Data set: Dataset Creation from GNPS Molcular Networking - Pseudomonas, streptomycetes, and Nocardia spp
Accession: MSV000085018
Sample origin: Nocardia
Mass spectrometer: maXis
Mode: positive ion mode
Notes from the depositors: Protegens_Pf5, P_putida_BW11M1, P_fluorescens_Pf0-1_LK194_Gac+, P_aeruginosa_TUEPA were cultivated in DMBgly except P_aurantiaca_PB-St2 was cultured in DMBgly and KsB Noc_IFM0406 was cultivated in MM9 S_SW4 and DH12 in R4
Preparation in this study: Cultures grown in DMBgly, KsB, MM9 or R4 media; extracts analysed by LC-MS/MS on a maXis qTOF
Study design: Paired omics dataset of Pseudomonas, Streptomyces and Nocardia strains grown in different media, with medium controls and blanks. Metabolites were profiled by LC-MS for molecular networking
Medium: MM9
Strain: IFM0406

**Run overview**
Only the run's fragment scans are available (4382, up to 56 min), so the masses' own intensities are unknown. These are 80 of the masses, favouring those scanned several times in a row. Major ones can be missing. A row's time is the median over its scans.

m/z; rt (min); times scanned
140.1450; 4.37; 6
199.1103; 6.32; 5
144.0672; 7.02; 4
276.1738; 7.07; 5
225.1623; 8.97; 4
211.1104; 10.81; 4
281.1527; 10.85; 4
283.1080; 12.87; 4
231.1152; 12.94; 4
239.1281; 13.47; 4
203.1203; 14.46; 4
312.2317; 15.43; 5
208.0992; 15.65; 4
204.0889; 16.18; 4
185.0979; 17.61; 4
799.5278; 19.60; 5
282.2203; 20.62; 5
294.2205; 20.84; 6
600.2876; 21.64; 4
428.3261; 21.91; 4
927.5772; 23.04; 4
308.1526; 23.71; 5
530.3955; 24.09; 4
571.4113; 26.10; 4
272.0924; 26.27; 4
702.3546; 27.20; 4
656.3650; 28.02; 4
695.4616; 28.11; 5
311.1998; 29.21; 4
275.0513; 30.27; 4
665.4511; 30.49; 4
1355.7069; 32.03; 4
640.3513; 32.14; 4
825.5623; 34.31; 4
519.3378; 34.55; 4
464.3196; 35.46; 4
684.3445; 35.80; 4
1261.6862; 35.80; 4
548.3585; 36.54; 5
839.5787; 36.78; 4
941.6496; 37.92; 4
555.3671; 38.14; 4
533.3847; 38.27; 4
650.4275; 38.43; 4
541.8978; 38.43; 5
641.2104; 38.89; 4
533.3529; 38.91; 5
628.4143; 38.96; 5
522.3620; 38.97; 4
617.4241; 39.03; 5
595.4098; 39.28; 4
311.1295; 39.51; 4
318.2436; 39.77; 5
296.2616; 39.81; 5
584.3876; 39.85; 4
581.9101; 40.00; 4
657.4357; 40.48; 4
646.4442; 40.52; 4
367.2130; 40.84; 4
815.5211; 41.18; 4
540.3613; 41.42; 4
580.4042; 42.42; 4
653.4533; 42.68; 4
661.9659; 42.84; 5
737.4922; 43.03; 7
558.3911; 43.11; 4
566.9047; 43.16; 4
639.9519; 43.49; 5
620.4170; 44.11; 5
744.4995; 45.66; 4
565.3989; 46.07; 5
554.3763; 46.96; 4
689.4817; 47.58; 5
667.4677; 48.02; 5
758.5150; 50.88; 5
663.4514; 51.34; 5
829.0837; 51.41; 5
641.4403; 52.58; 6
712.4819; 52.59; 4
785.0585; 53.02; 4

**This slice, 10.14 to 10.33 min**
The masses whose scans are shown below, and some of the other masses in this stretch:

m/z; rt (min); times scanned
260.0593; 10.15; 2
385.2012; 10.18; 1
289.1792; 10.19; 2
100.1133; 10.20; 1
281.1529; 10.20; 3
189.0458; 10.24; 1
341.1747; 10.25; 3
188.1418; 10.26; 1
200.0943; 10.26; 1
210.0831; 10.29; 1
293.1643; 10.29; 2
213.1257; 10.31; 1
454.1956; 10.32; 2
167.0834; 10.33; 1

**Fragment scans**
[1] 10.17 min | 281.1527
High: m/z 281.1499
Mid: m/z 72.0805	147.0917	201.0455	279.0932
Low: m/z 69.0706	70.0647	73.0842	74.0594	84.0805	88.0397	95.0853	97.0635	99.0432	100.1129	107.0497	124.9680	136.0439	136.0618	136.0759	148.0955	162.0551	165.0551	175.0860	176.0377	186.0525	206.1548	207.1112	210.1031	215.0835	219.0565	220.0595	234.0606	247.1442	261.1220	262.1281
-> Ranked ion formulas (unconfirmed): C14H21N2O4+ 0.23. Low-mass fragments fit 147.0917 C9H11N2+, 100.1129 C6H14N+, 72.0805 C4H10N+, 70.0647 C4H8N+.

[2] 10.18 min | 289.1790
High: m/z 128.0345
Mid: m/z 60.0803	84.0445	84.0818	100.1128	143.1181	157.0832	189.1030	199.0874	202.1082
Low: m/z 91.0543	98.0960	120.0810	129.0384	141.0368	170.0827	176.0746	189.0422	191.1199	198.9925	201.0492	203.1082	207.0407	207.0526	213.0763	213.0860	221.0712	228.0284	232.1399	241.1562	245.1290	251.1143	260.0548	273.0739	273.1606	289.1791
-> Low-mass fragments fit 100.1128 C6H14N+, 84.0818 C5H10N+, 84.0445 C4H6NO+, 60.0803 C3H10N+.

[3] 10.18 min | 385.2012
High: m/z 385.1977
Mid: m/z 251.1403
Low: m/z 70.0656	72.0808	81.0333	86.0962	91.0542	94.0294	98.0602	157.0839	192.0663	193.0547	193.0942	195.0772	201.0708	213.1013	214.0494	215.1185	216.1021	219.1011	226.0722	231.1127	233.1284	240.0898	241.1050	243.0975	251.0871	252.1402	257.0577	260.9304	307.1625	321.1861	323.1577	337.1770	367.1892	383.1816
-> Precursor loses H2O to 367.1892. Low-mass fragments fit 94.0294 C5H4NO+, 91.0542 C7H7+, 86.0962 C5H12N+, 72.0808 C4H10N+, 70.0656 C4H8N+. Possible markers: 86.0962 (leucine or isoleucine immonium).

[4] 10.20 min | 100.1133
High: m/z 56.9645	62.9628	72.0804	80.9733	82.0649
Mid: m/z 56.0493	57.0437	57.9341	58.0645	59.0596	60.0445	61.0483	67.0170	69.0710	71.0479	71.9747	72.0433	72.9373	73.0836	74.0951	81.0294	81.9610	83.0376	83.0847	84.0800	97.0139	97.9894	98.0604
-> C6H14N+; most likely C6H13N as [M+H]+. No structure assigned.

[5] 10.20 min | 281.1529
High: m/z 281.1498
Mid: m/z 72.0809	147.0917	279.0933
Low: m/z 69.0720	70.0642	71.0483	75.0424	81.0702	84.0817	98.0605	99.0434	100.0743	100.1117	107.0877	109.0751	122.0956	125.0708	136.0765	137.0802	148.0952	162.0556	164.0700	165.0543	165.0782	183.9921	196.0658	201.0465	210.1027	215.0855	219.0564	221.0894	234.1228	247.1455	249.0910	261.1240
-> Ranked ion formulas (unconfirmed): C14H21N2O4+ 0.84. Top candidate: [M+H]+ of C14H20N2O4. Under C14H21N2O4+: fragment formulas: 165.0543 C9H9O3+, 162.0556 C9H8NO2+, 147.0917 C9H11N2+, 136.0765 C8H10NO+, 100.1117 C6H14N+, 99.0434 C5H7O2+, 84.0817 C5H10N+, 81.0702 C6H9+, 72.0809 C4H10N+, 71.0483 C4H7O+, 70.0642 C4H8N+.

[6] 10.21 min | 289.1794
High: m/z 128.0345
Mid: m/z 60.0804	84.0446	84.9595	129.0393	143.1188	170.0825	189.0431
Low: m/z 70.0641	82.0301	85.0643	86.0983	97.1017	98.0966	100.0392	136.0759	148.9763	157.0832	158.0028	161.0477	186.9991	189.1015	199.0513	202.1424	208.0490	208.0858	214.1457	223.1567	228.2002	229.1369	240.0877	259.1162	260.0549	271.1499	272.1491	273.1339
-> Low-mass fragments fit 143.1188 C7H15N2O+, 84.0446 C4H6NO+, 60.0804 C3H10N+. Possible markers: 84.0446 (glutamate or glutamine fragment).

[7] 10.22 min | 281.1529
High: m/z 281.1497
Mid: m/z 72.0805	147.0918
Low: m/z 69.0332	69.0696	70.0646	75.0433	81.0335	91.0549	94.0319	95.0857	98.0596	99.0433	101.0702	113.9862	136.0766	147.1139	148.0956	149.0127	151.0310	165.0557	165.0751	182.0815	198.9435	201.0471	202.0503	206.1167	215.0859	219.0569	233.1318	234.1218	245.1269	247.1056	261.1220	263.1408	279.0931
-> Ranked ion formulas (unconfirmed): C14H21N2O4+ 0.84. Top candidate: [M+H]+ of C14H20N2O4. Under C14H21N2O4+: assigned ions: 182.0815 C9H12NO3+, 147.0918 C9H11N2+, 136.0766 C8H10NO+, 72.0805 C4H10N+, 70.0646 C4H8N+, 69.0332 C4H5O+.

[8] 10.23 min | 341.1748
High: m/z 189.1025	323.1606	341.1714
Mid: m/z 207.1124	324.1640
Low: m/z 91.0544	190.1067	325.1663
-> Ion formula probably C16H25N2O6+.
Peak formulas, by exact mass: 189.1025 C11H13N2O+ | 207.1124 C11H15N2O2+ | 323.1606 C16H23N2O5+ | 341.1714 C16H25N2O6+ (precursor)

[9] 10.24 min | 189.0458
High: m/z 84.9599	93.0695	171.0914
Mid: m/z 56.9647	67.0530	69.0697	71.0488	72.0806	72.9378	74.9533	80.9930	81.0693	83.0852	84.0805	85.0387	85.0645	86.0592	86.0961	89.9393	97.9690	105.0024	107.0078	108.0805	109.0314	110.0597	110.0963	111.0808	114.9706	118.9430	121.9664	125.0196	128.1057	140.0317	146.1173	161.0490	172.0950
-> Unknown.

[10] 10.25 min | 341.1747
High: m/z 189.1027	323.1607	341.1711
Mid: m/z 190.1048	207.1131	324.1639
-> Ion formula probably C16H25N2O6+.
Peak formulas, by exact mass: 189.1027 C11H13N2O+ | 207.1131 C11H15N2O2+ | 323.1607 C16H23N2O5+ | 341.1711 C16H25N2O6+ (precursor)

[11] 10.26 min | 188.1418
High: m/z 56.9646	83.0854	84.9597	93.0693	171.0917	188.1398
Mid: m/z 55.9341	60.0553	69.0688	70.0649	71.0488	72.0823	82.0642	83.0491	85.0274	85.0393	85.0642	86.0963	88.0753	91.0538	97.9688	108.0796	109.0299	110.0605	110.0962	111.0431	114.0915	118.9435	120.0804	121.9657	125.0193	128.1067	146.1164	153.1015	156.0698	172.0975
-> Low-mass fragments fit 120.0804 C8H10N+, 110.0962 C7H12N+, 91.0538 C7H7+, 86.0963 C5H12N+, 83.0854 C6H11+, 70.0649 C4H8N+, 69.0688 C5H9+. Possible markers: 86.0963 (leucine or isoleucine immonium).

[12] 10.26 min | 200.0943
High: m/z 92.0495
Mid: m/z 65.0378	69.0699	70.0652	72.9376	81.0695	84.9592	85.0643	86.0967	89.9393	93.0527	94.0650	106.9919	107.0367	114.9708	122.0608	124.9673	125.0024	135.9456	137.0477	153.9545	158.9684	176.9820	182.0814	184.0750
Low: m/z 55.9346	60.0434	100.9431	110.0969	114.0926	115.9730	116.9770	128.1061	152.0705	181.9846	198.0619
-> Ion formula probably C9H14NO4+.
Peak formulas, by exact mass: 65.0378 C5H5+ | 69.0699 C5H9+ | 70.0652 C4H8N+ | 81.0695 C6H9+ | 85.0643 C5H9O+ | 86.0967 C5H12N+ | 92.0495 C6H6N+ | 94.0650 C6H8N+ | 107.0367 C6H5NO+• | 122.0608 C7H8NO+ | 128.1061 C7H14NO+ | 137.0477 C7H7NO2+• | 182.0814 C9H12NO3+

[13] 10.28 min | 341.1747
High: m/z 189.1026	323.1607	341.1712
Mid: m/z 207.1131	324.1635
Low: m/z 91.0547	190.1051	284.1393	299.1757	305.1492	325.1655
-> Ion formula probably C16H25N2O6+.
Peak formulas, by exact mass: 91.0547 C7H7+ | 189.1026 C11H13N2O+ | 207.1131 C11H15N2O2+ | 323.1607 C16H23N2O5+ | 341.1712 C16H25N2O6+ (precursor)

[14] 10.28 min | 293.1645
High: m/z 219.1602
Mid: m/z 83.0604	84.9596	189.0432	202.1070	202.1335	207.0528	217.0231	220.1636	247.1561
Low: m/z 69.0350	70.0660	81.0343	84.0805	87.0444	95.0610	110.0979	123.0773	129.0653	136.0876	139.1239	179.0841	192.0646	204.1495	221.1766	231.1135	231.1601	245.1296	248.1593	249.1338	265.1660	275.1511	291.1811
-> Composition C14H21N4O3+; not identified further. Class: Carboxylic acids and derivatives. A better scan would help confirm this.
Peak formulas, by exact mass: 83.0604 C4H7N2+ | 95.0610 C5H7N2+ | 136.0876 C7H10N3+ | 189.0432 C10H7NO3+• | 202.1335 C12H16N3+ | 207.0528 C8H7N4O3+ | 219.1602 C12H19N4+ | 221.1766 C12H21N4+ | 247.1561 C13H19N4O+

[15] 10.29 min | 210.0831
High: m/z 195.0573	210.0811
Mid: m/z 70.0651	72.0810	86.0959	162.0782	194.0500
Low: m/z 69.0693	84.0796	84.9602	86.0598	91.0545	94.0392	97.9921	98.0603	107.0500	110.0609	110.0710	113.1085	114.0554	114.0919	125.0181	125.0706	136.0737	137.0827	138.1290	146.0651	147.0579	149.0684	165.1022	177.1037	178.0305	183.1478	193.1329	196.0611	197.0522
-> Ion formula probably C7H16NO4S+. This spectrum alone may not be enough to confirm it.
Peak formulas, by exact mass: 69.0693 C5H9+ | 70.0651 C4H8N+ | 72.0810 C4H10N+ | 86.0598 C4H8NO+ | 86.0959 C5H12N+ | 98.0603 C5H8NO+ | 107.0500 C7H7O+ | 110.0609 C6H8NO+ | 114.0554 C5H8NO2+ | 210.0811 C7H16NO4S+ (precursor)
Structure candidates, most likely first: 3[N-Morpholino]propane sulfonic acid, O=S(=O)(O)CCCN1CCOCC1 as [M+H]+: 0.30 | CC(=O)[N+](C)(C)CCCS(=O)(=O)O as [M]+ (in silico): 0.03 | not listed: 0.67

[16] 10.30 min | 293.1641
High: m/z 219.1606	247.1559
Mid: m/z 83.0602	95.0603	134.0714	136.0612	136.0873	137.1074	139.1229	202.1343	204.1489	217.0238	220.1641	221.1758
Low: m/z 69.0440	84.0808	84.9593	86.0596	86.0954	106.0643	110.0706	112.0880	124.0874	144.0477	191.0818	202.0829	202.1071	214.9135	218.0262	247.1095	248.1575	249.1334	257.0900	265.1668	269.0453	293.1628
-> Composition C14H21N4O3+; not identified further. Class: Carboxylic acids and derivatives.
Peak formulas, by exact mass: 83.0602 C4H7N2+ | 84.0808 C5H10N+ | 95.0603 C5H7N2+ | 110.0706 C5H8N3+ | 134.0714 C7H8N3+ | 136.0873 C7H10N3+ | 137.1074 C8H13N2+ | 139.1229 C8H15N2+ | 202.1343 C12H16N3+ | 204.1489 C12H18N3+ | 219.1606 C12H19N4+ | 221.1758 C12H21N4+ | 247.1559 C13H19N4O+ | 293.1628 C14H21N4O3+ (precursor)
Structure candidates for C14H20N4O3 [M+H]+, most likely first: CC(C)CC1NC=CN(C(Cc2cnc[nH]2)C(=O)O)C1=O (in silico): 0.10 | not listed: 0.90

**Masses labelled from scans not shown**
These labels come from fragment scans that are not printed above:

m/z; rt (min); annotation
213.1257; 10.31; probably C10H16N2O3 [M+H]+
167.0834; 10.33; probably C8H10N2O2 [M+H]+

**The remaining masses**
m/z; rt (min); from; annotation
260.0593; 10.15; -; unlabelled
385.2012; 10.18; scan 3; unlabelled
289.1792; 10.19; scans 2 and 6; unlabelled
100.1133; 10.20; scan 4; probably C6H13N [M+H]+
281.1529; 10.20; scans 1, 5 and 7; unlabelled
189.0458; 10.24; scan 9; unlabelled
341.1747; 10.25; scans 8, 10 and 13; tentatively C16H25N2O6+
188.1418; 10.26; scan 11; unlabelled
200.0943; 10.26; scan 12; tentatively C9H14NO4+
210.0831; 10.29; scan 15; tentatively C7H16NO4S+
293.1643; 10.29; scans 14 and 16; probably C14H21N4O3+
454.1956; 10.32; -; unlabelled